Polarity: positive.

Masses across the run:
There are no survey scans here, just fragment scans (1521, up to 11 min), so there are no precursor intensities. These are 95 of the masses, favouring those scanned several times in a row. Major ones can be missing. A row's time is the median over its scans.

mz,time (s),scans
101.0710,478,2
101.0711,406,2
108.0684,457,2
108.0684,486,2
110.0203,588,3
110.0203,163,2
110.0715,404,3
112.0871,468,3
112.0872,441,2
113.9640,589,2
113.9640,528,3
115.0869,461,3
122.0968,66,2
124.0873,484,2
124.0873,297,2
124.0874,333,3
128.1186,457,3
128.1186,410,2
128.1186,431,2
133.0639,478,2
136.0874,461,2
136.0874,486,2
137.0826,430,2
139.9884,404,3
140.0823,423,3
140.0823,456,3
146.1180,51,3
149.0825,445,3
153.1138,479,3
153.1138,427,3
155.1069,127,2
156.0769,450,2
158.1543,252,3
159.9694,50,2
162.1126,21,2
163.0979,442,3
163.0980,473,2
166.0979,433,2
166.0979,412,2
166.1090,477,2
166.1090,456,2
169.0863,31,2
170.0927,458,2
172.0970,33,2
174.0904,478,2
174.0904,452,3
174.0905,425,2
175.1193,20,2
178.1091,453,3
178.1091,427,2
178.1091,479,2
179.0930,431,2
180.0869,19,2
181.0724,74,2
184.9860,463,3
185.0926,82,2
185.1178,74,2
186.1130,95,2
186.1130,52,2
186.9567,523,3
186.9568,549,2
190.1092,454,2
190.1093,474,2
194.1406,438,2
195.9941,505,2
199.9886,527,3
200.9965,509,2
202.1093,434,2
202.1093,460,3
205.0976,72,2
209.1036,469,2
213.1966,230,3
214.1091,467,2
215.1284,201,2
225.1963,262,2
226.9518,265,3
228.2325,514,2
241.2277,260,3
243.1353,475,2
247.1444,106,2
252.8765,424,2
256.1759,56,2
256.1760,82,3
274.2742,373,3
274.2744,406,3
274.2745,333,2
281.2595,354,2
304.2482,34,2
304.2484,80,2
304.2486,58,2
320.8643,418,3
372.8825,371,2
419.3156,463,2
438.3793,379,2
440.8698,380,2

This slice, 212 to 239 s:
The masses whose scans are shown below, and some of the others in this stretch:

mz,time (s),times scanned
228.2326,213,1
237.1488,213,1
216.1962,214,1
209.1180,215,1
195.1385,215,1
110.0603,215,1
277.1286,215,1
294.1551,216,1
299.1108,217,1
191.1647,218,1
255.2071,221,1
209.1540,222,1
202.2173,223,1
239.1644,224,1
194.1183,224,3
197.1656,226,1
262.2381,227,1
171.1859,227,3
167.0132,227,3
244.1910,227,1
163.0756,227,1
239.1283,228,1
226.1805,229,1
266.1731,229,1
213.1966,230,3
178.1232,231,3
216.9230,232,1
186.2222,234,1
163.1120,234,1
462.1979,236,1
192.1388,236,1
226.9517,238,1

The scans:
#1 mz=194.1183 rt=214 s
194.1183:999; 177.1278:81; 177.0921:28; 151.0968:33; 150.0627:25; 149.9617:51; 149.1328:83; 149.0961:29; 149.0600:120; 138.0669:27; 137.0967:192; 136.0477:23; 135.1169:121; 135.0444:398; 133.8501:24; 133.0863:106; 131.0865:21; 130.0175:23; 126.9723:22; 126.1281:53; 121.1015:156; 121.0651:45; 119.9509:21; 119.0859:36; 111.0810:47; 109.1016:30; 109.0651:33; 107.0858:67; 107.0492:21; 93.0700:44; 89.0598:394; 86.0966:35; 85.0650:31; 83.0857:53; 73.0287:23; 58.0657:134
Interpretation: C11H16NO2+; most likely C11H15NO2 as [M+H]+. No structure assigned.
Peak assignments:
- m/z 58.0657 C3H8N+
- m/z 73.0287 C3H5O2+
- m/z 83.0857 C6H11+
- m/z 85.0650 C5H9O+
- m/z 86.0966 C5H12N+
- m/z 93.0700 C7H9+
- m/z 107.0492 C7H7O+
- m/z 107.0858 C8H11+
- m/z 109.0651 C7H9O+
- m/z 109.1016 C8H13+
- m/z 111.0810 C7H11O+
- m/z 119.0859 C9H11+
- m/z 121.0651 C8H9O+
- m/z 121.1015 C9H13+
- m/z 131.0865 C10H11+
- m/z 135.0444 C8H7O2+
- m/z 135.1169 C10H15+
- m/z 137.0967 C9H13O+
- m/z 149.0600 C9H9O2+
- m/z 149.0961 C10H13O+
- m/z 177.0921 C11H13O2+
- m/z 194.1183 C11H16NO2+ precursor

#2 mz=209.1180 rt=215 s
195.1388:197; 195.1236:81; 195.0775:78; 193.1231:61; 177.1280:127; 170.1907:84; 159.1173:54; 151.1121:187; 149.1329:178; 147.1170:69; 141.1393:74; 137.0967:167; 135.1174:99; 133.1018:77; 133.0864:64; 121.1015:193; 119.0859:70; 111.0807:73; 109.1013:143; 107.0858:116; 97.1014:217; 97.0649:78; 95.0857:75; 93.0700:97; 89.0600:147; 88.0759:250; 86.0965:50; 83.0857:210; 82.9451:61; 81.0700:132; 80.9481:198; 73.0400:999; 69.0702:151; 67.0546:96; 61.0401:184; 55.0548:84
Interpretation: Best ion formula, uncertain: C12H17O3+.

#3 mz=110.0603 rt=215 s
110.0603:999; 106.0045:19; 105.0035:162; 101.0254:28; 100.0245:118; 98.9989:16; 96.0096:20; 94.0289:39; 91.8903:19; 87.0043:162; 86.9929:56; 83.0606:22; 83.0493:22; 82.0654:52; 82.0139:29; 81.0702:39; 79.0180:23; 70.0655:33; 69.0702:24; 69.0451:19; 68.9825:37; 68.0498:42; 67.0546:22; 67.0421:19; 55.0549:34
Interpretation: Best ion formula, uncertain: C6H8NO+. The call may need more than this one scan.

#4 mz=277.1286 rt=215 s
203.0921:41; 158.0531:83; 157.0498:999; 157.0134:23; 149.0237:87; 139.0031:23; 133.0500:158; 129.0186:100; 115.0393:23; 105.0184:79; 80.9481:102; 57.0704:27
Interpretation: [M+H]+ of Triethyl citrate (C12H20O7); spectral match. CCOC(=O)CC(O)(CC(=O)OCC)C(=O)OCC. Compound class: Carboxylic acids and derivatives.
Peak assignments:
- m/z 105.0184 C3H5O4+
- m/z 115.0393 C5H7O3+
- m/z 129.0186 C5H5O4+
- m/z 133.0500 C5H9O4+
- m/z 157.0498 C7H9O4+
- m/z 203.0921 C9H15O5+

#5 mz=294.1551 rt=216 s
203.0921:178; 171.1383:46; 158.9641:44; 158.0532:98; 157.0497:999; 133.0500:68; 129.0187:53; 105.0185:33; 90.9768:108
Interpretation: Appears at about the same time as scan 4, and together they fit one molecule, C12H20O7, as [M+H]+ there and [M+NH4]+ here. [M+NH4]+ of C12H20O7, probably Triethyl citrate, CCOC(=O)CC(O)(CC(=O)OCC)C(=O)OCC.
Peak assignments:
- m/z 129.0187 C5H5O4+
- m/z 133.0500 C5H9O4+
- m/z 157.0497 C7H9O4+
- m/z 171.1383 C10H19O2+
- m/z 203.0921 C9H15O5+
Structure candidates for C12H20O7 [M+NH4]+, most likely first:
- 88% Triethyl citrate, CCOC(=O)CC(O)(CC(=O)OCC)C(=O)OCC
- 12% not listed

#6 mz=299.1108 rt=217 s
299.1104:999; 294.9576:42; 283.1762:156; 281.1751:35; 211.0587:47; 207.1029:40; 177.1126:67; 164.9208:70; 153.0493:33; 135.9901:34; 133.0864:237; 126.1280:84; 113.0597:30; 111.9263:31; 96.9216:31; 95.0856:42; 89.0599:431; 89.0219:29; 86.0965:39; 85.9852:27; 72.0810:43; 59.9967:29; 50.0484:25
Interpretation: Elutes with scan 4, and together they fit one molecule, C12H20O7, as [M+H]+ there and [M+Na]+ here. Tentatively Triethyl citrate, CCOC(=O)CC(O)(CC(=O)OCC)C(=O)OCC (C12H20O7, [M+Na]+). Likely class: Carboxylic acids and derivatives. A better scan would help confirm this.
Peak assignments:
- m/z 89.0599 C4H9O2+
- m/z 95.0856 C7H11+
- m/z 113.0597 C6H9O2+
- m/z 133.0864 C6H13O3+
- m/z 177.1126 C8H17O4+
- m/z 207.1029 C12H15O3+
- m/z 211.0587 C8H12NaO5+
- m/z 299.1104 C12H20NaO7+ precursor
Structure candidates for C12H20O7 [M+Na]+, most likely first:
- 59% Triethyl citrate, CCOC(=O)CC(O)(CC(=O)OCC)C(=O)OCC
- 41% not listed

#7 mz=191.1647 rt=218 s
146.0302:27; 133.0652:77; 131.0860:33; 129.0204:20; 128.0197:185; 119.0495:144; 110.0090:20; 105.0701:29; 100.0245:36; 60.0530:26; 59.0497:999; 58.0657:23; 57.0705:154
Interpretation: C10H23O3+; most likely C10H22O3 as [M+H]+. No structure assigned.
Peak assignments:
- m/z 57.0705 C4H9+
- m/z 59.0497 C3H7O+
Structure candidates for C10H22O3 [M+H]+, most likely first:
- 27% 1-(1-butoxypropan-2-yloxy)propan-2-ol, CCCCOCC(C)OCC(C)O
- 5% 2-(2-butoxypropoxy)propan-1-ol, CCCCOC(C)COC(C)CO
- 3% 3-(3-butoxypropoxy)propan-1-ol, CCCCOCCCOCCCO (in silico)
- 3% 1-(2-butoxypropoxy)propan-2-ol, CCCCOC(C)COCC(C)O
- 62% not listed

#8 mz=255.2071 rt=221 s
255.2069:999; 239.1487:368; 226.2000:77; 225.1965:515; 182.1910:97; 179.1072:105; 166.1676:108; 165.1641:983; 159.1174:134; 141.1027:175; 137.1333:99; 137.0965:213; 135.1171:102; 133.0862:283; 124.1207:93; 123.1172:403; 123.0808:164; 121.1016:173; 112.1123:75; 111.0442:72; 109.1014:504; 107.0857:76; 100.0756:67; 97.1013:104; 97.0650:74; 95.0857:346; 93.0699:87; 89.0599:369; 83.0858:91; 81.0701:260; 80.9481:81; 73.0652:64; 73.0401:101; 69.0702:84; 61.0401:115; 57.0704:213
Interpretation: Best ion formula, uncertain: C14H27N2O2+.
Peak assignments:
- m/z 57.0704 C4H9+
- m/z 69.0702 C5H9+
- m/z 73.0401 C2H5N2O+
- m/z 73.0652 C4H9O+
- m/z 81.0701 C6H9+
- m/z 83.0858 C6H11+
- m/z 93.0699 C7H9+
- m/z 95.0857 C7H11+
- m/z 97.0650 C6H9O+
- m/z 97.1013 C7H13+
- m/z 100.0756 C5H10NO+
- m/z 107.0857 C8H11+
- m/z 109.1014 C8H13+
- m/z 111.0442 C6H7O2+
- m/z 112.1123 C7H14N+
- m/z 121.1016 C9H13+
- m/z 123.0808 C8H11O+
- m/z 123.1172 C9H15+
- m/z 135.1171 C10H15+
- m/z 137.0965 C9H13O+
- m/z 137.1333 C10H17+
- m/z 141.1027 C7H13N2O+
- m/z 159.1174 C12H15+
- m/z 165.1641 C12H21+
- m/z 182.1910 C12H24N+
- m/z 225.1965 C13H25N2O+
- m/z 255.2069 C14H27N2O2+ precursor

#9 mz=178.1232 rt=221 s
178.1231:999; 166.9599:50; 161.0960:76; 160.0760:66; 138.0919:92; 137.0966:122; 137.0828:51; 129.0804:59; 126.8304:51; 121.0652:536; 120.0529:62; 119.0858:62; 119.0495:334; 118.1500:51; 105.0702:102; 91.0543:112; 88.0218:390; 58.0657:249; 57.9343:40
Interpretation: Best ion formula, uncertain: C11H16NO+.
Peak assignments:
- m/z 58.0657 C3H8N+
- m/z 91.0543 C7H7+
- m/z 105.0702 C8H9+
- m/z 119.0495 C8H7O+
- m/z 119.0858 C9H11+
- m/z 121.0652 C8H9O+
- m/z 137.0966 C9H13O+
- m/z 138.0919 C8H12NO+
- m/z 161.0960 C11H13O+
- m/z 178.1231 C11H16NO+ precursor

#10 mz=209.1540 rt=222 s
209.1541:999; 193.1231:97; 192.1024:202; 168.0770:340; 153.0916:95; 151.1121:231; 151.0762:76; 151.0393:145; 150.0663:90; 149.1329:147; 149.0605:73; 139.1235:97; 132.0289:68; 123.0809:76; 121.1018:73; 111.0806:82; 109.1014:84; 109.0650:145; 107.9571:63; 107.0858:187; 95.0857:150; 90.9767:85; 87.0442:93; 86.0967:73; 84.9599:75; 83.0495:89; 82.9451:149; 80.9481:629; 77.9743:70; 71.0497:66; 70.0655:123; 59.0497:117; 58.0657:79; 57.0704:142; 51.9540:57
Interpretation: Neutral losses: C4H8 to 153.0916, C2H4O2 to 149.1329. Fragments with one fitting formula: 153.0916 C9H13O2+, 151.1121 C10H15O+, 151.0762 C9H11O2+, 149.1329 C11H17+, 139.1235 C8H15N2+, 123.0809 C8H11O+, 121.1018 C9H13+, 111.0806 C7H11O+, 109.1014 C8H13+, 109.0650 C7H9O+, 107.0858 C8H11+, 95.0857 C7H11+, 87.0442 C4H7O2+, 86.0967 C5H12N+, 83.0495 C5H7O+, 71.0497 C4H7O+, 59.0497 C3H7O+, 58.0657 C3H8N+, 57.0704 C4H9+. Formula: undetermined. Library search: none.

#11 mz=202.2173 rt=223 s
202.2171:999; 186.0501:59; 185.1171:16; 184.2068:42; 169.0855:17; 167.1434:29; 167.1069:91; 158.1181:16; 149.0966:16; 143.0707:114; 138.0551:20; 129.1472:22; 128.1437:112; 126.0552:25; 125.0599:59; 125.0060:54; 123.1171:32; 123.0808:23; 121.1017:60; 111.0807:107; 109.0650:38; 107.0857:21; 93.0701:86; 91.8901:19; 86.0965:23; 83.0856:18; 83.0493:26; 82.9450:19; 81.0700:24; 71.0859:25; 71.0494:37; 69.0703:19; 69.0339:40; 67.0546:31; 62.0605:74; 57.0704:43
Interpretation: Best ion formula, uncertain: C12H28NO+. A better scan would help confirm this.

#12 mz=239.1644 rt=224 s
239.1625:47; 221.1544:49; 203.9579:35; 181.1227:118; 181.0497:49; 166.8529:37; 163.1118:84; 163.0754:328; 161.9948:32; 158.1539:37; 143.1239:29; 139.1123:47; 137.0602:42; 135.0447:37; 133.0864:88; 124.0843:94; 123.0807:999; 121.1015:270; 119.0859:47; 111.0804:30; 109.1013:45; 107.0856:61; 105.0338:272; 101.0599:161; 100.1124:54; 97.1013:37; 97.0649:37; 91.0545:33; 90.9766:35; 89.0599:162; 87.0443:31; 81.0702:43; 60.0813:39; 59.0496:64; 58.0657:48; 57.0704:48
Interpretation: C14H23O3+; most likely C14H22O3 as [M+H]+. No structure assigned.
Peak assignments:
- m/z 57.0704 C4H9+
- m/z 59.0496 C3H7O+
- m/z 81.0702 C6H9+
- m/z 101.0599 C5H9O2+
- m/z 105.0338 C7H5O+
- m/z 107.0856 C8H11+
- m/z 109.1013 C8H13+
- m/z 119.0859 C9H11+
- m/z 121.1015 C9H13+
- m/z 123.0807 C8H11O+
- m/z 137.0602 C8H9O2+
- m/z 139.1123 C9H15O+
- m/z 163.1118 C11H15O+
- m/z 181.1227 C11H17O2+
- m/z 221.1544 C14H21O2+
- m/z 239.1625 C14H23O3+ precursor
Structure candidates for C14H22O3 [M+H]+, most likely first:
- 11% 2-[(3S,4R)-4-methyl-2-oxo-3-(3-oxobutyl)cyclohexyl]propanal, CC(=O)CCC1C(=O)C(C(C)C=O)CCC1C
- 3% CC(=O)CC=C=C1C(C)(C)CC(O)CC1(C)O
- 86% not listed

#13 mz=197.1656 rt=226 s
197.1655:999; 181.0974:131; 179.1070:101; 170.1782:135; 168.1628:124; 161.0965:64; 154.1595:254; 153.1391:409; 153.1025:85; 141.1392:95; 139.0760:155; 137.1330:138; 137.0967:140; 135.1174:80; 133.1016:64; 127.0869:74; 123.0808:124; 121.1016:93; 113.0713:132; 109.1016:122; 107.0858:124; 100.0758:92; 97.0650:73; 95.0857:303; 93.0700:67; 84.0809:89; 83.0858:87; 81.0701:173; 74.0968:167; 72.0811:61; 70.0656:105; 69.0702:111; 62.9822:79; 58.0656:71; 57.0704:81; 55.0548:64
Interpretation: Best ion formula, uncertain: C11H21N2O+.
Peak assignments:
- m/z 55.0548 C4H7+
- m/z 57.0704 C4H9+
- m/z 58.0656 C3H8N+
- m/z 69.0702 C5H9+
- m/z 70.0656 C4H8N+
- m/z 72.0811 C4H10N+
- m/z 74.0968 C4H12N+
- m/z 81.0701 C6H9+
- m/z 83.0858 C6H11+
- m/z 84.0809 C5H10N+
- m/z 93.0700 C7H9+
- m/z 95.0857 C7H11+
- m/z 97.0650 C6H9O+
- m/z 100.0758 C5H10NO+
- m/z 107.0858 C8H11+
- m/z 109.1016 C8H13+
- m/z 113.0713 C5H9N2O+
- m/z 121.1016 C9H13+
- m/z 123.0808 C8H11O+
- m/z 127.0869 C6H11N2O+
- m/z 133.1016 C10H13+
- m/z 135.1174 C10H15+
- m/z 137.0967 C9H13O+
- m/z 137.1330 C10H17+
- m/z 141.1392 C8H17N2+
- m/z 153.1025 C8H13N2O+
- m/z 153.1391 C9H17N2+
- m/z 154.1595 C10H20N+
- m/z 197.1655 C11H21N2O+ precursor
Structure candidates for C11H20N2O [M+H]+, most likely first:
- 10% CC(C)=CCCC(C)=CCNC(N)=O (in silico)
- 90% not listed

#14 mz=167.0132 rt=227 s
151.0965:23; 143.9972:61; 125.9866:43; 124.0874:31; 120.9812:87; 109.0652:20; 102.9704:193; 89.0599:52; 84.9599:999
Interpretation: Reads as inorganic or metal-containing ion.

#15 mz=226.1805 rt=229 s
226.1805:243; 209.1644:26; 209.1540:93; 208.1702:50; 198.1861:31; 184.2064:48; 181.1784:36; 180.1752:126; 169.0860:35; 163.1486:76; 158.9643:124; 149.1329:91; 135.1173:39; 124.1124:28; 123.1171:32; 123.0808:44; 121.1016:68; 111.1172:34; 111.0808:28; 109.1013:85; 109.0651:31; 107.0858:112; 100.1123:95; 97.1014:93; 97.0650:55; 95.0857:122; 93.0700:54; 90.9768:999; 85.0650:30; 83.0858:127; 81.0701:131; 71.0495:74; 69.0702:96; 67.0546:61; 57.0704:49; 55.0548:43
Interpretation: Best ion formula, uncertain: C13H24NO2+. Much of the strong signal is not assigned to this ion.

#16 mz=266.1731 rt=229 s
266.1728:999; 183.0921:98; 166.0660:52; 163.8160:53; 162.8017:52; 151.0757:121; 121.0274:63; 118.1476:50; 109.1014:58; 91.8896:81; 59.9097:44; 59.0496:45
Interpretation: Best ion formula, uncertain: C13H25NNaO3+. This ion alone may not settle the call.

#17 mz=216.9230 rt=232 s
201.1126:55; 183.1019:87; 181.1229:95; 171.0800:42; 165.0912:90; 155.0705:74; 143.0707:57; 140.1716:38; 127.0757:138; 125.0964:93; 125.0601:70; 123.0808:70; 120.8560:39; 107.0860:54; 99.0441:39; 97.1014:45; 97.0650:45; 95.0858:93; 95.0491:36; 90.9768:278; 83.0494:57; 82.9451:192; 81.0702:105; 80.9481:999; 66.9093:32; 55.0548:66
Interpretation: Likely salt cluster ion: C2O2ClF3Na3+. A better scan would help confirm this.

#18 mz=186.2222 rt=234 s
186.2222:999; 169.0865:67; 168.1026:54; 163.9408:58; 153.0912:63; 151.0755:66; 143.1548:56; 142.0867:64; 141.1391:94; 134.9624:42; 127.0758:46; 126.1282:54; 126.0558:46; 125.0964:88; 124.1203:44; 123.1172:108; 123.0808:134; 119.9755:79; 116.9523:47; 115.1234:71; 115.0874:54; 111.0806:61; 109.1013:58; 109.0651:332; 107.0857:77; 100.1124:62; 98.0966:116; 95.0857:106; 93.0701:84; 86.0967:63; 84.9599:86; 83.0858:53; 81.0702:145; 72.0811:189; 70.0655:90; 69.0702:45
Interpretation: Best ion formula, uncertain: C12H28N+.

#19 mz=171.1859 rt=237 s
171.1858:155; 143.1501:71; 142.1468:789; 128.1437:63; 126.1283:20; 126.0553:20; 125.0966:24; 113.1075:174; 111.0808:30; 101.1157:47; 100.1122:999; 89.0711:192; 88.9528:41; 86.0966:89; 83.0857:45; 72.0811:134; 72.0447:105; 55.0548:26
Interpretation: C10H23N2+; most likely C10H22N2 as [M+H]+. No structure assigned.
Peak assignments:
- m/z 72.0811 C4H10N+
- m/z 83.0857 C6H11+
- m/z 86.0966 C5H12N+
- m/z 100.1122 C6H14N+
- m/z 113.1075 C6H13N2+
- m/z 128.1437 C8H18N+
- m/z 171.1858 C10H23N2+ precursor
Structure candidates for C10H22N2 [M+H]+, most likely first:
- 17% N,N,N',N'-tetraethylethene-1,2-diamine, CCN(C=CN(CC)CC)CC
- 83% not listed

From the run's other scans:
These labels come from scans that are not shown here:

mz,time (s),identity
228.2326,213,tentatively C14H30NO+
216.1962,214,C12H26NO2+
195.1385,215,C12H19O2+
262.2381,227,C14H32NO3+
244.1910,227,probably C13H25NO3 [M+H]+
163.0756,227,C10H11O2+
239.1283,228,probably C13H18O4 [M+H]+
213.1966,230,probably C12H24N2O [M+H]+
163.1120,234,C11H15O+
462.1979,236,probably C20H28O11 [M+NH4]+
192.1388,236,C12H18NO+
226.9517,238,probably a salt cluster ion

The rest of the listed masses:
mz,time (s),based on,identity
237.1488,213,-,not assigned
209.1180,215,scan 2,tentatively C12H17O3+
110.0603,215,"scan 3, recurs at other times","tentatively C6H8NO+ (perhaps background, or a peak's tail)"
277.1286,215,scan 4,"putatively Triethyl citrate, C12H20O7 [M+H]+, usually a lab contaminant"
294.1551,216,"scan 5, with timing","probably [M+NH4]+ of the molecule that gives 277.1286 (putatively Triethyl citrate), usually a lab contaminant"
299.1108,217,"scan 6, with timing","probably [M+Na]+ of the molecule that gives 277.1286 (putatively Triethyl citrate), usually a lab contaminant"
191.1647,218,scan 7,probably C10H22O3 [M+H]+
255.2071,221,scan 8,tentatively C14H27N2O2+
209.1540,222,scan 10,not assigned
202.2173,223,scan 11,tentatively C12H28NO+
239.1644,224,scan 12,probably C14H22O3 [M+H]+
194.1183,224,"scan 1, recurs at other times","probably C11H15NO2 [M+H]+ (perhaps background, or a peak's tail)"
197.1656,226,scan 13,tentatively C11H21N2O+
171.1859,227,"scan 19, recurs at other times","probably C10H22N2 [M+H]+ (perhaps background, or a peak's tail)"
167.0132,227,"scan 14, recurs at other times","probably an inorganic or metal-containing ion (perhaps background, or a peak's tail)"
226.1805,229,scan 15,tentatively C13H24NO2+ (the spectrum may be mixed)
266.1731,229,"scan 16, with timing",probably [M+Na]+ of the molecule that gives 244.1910 (C13H25NO3)
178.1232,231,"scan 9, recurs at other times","tentatively C11H16NO+ (perhaps background, or a peak's tail)"
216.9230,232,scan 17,probably a salt cluster ion
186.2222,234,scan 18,tentatively C12H28N+

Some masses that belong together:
- At 215 s, 3 masses probably come from one molecule, putatively Triethyl citrate (C12H20O7), usually a lab contaminant: 277.1286 [M+H]+, 299.1108 [M+Na]+ and 294.1551 [M+NH4]+.
- At 227 s, 2 masses probably come from one molecule, C13H25NO3: 244.1910 [M+H]+ and 266.1731 [M+Na]+.